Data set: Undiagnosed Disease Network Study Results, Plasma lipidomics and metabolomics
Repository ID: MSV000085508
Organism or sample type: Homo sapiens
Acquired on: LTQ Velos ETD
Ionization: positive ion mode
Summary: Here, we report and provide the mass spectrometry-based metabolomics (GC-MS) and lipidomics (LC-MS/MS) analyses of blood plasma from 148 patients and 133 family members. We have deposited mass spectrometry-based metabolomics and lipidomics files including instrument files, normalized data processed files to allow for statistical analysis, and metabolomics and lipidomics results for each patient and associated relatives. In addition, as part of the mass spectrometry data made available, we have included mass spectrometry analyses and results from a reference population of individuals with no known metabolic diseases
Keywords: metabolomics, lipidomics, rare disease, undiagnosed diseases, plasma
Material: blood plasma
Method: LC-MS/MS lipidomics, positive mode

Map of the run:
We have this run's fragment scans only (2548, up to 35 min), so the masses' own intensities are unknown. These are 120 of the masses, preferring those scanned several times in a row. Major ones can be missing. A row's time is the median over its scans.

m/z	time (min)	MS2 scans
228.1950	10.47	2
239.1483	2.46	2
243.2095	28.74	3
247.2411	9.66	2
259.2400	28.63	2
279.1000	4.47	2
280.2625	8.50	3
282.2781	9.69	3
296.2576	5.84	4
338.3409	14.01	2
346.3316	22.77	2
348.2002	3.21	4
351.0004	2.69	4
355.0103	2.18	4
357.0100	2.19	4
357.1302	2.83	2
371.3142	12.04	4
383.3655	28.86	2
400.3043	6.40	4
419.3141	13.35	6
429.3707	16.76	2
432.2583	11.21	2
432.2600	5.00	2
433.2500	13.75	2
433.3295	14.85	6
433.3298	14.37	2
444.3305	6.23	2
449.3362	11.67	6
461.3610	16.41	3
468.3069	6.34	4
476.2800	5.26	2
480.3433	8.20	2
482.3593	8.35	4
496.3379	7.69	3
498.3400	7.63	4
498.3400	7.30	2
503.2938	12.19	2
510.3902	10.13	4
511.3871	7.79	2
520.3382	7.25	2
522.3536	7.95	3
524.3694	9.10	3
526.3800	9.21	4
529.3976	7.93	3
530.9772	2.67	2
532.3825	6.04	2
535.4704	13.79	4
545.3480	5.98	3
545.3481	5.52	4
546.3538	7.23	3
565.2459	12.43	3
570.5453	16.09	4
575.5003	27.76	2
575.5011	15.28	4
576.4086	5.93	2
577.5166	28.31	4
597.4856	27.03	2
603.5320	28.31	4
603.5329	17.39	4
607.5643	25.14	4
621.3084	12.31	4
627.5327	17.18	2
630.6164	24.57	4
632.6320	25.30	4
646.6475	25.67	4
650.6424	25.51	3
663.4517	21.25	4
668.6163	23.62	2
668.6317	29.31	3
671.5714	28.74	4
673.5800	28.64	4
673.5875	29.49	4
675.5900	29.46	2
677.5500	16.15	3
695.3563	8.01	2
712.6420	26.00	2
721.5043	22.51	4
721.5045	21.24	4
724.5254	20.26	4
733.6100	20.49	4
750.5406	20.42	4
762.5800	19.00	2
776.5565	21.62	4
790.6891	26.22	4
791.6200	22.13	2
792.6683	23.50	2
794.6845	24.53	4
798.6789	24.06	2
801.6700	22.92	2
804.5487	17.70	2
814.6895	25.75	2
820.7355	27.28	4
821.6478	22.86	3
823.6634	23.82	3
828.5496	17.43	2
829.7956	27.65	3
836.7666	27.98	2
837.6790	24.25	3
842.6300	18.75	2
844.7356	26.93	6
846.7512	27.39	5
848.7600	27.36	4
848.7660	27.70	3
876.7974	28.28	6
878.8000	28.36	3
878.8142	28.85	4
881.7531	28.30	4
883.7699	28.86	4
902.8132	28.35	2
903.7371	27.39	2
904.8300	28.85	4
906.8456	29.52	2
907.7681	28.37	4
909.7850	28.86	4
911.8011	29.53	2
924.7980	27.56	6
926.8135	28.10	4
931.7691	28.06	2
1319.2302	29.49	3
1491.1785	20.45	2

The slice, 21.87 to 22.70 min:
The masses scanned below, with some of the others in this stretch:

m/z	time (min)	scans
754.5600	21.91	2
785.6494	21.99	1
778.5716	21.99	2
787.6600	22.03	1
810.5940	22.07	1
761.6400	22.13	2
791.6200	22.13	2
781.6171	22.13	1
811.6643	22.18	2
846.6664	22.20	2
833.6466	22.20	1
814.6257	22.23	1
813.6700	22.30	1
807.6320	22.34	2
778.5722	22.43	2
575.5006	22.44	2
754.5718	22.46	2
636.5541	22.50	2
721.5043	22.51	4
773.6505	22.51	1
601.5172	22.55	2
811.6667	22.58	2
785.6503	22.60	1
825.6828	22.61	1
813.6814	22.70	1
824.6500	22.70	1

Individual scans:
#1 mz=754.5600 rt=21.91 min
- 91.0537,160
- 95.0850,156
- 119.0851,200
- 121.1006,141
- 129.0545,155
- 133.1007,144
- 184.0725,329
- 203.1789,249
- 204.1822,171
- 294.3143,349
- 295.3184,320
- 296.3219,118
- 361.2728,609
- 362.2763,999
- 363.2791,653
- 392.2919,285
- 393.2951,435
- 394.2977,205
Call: Fragments with one fitting formula: 133.1007 C10H13+, 129.0545 C6H9O3+, 121.1006 C9H13+, 119.0851 C9H11+, 95.0850 C7H11+, 91.0537 C7H7+. Commonly read as 91.0537 (benzyl or tropylium), though other structures fit.

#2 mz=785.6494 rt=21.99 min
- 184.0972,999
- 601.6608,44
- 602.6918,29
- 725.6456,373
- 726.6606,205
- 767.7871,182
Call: Likely the lipid SM 40:2;O2 (C45H89N2O6P, [M+H]+).
Assigned peaks: 184.0972 C9H14NO3+; 601.6608 C43H85+

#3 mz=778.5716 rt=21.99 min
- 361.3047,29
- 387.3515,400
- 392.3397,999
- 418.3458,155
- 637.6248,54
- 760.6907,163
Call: Composition C45H81NO7P+; not identified further. Likely class: Glycerophospholipids. This scan alone may not settle the call.
Assigned peaks: 418.3458 C30H44N+

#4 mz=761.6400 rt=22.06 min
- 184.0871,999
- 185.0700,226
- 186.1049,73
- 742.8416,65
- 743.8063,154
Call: Ion formula probably C43H88N2O6P+. The selected precursor is its M+2 isotope peak.

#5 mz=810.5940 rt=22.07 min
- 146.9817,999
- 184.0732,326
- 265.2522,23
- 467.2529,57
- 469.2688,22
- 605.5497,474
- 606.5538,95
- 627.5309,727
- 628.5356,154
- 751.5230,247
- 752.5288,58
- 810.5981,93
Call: Composition C44H86NNaO8P+; not identified further. This scan alone may not settle the call.
Assigned peaks: 146.9817 C2H5NaO4P+; 467.2529 C23H41NaO6P+; 605.5497 C39H73O4+; 751.5230 C41H77NaO8P+; 810.5981 C44H86NNaO8P+ precursor

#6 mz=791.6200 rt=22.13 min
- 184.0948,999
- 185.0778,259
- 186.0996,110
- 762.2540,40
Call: Ion formula probably C47H84NO8+. The selected precursor is its M+1 isotope peak.

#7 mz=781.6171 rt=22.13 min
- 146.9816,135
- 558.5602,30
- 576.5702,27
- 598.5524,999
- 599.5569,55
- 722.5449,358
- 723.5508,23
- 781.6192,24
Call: Likely formula C43H87N2O6P ([M+Na]+, ion C43H87N2NaO6P+). Likely class: Sphingolipids.
Assigned peaks: 146.9816 C2H5NaO4P+; 722.5449 C40H78NNaO6P+; 781.6192 C43H87N2NaO6P+ precursor

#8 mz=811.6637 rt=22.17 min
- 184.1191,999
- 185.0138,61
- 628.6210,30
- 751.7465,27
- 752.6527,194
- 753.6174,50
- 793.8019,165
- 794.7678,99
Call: Ion formula probably C47H92N2O6P+. This scan alone may not settle the call.

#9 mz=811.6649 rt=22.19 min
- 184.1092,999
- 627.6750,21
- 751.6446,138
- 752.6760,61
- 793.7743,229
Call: Likely the lipid SM 42:3;O2 (C47H91N2O6P, [M+H]+). This scan alone may not settle the call.
Assigned peaks: 184.1092 C6H19NO3P+; 751.6446 C45H88N2O4P+

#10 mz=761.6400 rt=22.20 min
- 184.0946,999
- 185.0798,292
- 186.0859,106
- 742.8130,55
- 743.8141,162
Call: Ion formula probably C43H88N2O6P+. The selected precursor is its M+2 isotope peak.

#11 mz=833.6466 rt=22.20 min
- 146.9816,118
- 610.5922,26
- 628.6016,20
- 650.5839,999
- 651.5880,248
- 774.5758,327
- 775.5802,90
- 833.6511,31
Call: Elutes with scan 9, and the two masses fit one molecule, C47H91N2O6P, as [M+H]+ there and [M+Na]+ here. That would make the ion C47H91N2NaO6P+.
Assigned peaks: 146.9816 C2H5NaO4P+; 774.5758 C44H82NNaO6P+; 833.6511 C47H91N2NaO6P+ precursor

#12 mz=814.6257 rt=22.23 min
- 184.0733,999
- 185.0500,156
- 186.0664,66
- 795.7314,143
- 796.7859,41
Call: Lipid: PC 38:2 (C46H88NO8P, [M+H]+). Only the total of carbons and double bonds is known.
Assigned peaks: 184.0733 C5H15NO4P+

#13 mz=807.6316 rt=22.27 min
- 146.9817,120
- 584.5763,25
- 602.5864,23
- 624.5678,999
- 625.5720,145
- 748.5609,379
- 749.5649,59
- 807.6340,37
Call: Tentatively the lipid SM 40:2;O2 (C45H89N2O6P, [M+Na]+).
Assigned peaks: 146.9817 C2H5NaO4P+; 748.5609 C42H80NNaO6P+; 807.6340 C45H89N2NaO6P+ precursor

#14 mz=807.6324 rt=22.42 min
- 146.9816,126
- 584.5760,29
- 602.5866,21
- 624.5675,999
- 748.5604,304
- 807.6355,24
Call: Tentatively the lipid SM 40:2;O2 (C45H89N2O6P, [M+Na]+).
Assigned peaks: 146.9816 C2H5NaO4P+; 748.5604 C42H80NNaO6P+; 807.6355 C45H89N2NaO6P+ precursor

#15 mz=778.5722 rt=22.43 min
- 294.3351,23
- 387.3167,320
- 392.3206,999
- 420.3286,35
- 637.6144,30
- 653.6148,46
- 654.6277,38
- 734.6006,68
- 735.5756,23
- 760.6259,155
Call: Composition C45H81NO7P+; not identified further. Likely class: Glycerophospholipids. This scan alone may not settle the call.

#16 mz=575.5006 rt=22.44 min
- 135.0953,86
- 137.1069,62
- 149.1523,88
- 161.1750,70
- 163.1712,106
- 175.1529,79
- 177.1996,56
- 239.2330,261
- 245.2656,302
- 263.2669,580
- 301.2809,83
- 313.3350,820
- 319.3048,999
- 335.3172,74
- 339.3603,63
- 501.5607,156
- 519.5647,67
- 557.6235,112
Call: Ion formula probably C37H67O4+. This scan alone may not settle the call. Much of the strong signal is not assigned to this ion.

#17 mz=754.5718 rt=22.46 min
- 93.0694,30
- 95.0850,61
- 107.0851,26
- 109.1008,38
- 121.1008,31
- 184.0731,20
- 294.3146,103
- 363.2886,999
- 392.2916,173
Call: Composition C43H81NO7P+; not identified further. Likely class: Glycerophospholipids.
Assigned peaks: 95.0850 C7H11+; 294.3146 C20H40N+; 363.2886 C23H39O3+; 392.2916 C20H43NO4P+

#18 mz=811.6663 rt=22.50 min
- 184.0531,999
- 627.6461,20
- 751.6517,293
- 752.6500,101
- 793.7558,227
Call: Ion formula probably C47H92N2O6P+. This scan alone may not settle the call.

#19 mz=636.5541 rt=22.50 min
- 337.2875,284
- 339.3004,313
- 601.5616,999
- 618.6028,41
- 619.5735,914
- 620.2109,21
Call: Reads as inorganic or metal-containing ion.

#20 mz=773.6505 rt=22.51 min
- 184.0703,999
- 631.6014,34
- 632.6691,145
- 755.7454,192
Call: Composition C44H90N2O6P+; not identified further. This scan alone may not settle the call.

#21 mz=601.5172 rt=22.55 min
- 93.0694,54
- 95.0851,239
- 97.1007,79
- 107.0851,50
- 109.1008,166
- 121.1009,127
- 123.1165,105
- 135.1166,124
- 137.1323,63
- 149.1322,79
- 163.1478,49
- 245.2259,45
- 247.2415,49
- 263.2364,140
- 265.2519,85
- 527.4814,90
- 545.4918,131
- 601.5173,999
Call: Ion formula probably C39H69O4+.
Assigned peaks: 93.0694 C7H9+; 95.0851 C7H11+; 97.1007 C7H13+; 107.0851 C8H11+; 109.1008 C8H13+; 121.1009 C9H13+; 123.1165 C9H15+; 135.1166 C10H15+; 137.1323 C10H17+; 149.1322 C11H17+; 163.1478 C12H19+; 245.2259 C18H29+; 247.2415 C18H31+; 263.2364 C18H31O+; 265.2519 C18H33O+; 527.4814 C36H63O2+; 545.4918 C36H65O3+; 601.5173 C39H69O4+ precursor

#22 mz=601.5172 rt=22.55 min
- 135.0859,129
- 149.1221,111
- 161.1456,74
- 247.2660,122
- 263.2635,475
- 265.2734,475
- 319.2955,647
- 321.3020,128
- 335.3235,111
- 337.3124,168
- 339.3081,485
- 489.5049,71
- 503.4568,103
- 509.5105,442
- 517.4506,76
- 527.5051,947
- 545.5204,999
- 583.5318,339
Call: Ion formula probably C39H69O4+.

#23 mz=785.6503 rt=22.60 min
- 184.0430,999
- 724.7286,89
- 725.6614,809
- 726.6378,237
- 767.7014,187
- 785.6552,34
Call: Likely the lipid SM 40:2;O2 (C45H89N2O6P, [M+H]+).

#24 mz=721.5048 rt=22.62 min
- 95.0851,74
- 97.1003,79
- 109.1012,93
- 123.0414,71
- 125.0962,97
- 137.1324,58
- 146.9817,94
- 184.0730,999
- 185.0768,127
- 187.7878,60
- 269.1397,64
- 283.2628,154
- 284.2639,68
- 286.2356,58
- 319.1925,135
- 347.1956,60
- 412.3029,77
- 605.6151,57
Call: Fragments with one fitting formula: 137.1324 C10H17+, 125.0962 C8H13O+, 109.1012 C8H13+, 97.1003 C7H13+, 95.0851 C7H11+.

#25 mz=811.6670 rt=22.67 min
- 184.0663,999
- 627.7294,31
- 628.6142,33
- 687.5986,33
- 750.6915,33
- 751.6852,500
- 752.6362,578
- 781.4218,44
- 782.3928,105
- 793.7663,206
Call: Ion formula probably C47H92N2O6P+.

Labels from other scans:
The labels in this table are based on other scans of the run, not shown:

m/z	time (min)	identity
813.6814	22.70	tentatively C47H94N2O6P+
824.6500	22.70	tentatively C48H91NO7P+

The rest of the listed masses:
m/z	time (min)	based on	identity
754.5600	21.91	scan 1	no label
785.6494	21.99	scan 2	likely SM 40:2;O2, C45H89N2O6P [M+H]+
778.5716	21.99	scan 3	probably C45H81NO7P+
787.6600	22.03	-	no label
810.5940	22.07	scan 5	probably C44H86NNaO8P+
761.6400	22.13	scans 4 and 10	perhaps an isotope peak of C43H88N2O6P+
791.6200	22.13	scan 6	perhaps an isotope peak of C47H84NO8+
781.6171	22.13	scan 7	probably C43H87N2O6P [M+Na]+
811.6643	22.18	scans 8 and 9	likely SM 42:3;O2, C47H91N2O6P [M+H]+
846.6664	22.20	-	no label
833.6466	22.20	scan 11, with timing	probably [M+Na]+ of the molecule that gives 811.6643 (likely SM 42:3;O2)
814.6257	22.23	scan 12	PC 38:2, C46H88NO8P [M+H]+
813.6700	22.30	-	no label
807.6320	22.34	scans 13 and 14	tentatively SM 40:2;O2, C45H89N2O6P [M+Na]+
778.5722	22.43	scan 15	probably C45H81NO7P+
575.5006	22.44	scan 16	tentatively C37H67O4+ (the spectrum may be mixed)
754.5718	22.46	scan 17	C43H81NO7P+
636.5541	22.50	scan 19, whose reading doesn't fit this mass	no label
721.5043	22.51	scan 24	no label
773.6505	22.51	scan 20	probably C44H90N2O6P+
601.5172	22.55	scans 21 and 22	tentatively C39H69O4+
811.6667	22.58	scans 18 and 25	tentatively C47H92N2O6P+
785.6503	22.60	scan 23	likely SM 40:2;O2, C45H89N2O6P [M+H]+
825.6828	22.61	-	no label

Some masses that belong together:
- At 22.18 min, 2 masses probably come from one molecule, likely SM 42:3;O2 (C47H91N2O6P): 811.6643 [M+H]+ and 833.6466 [M+Na]+.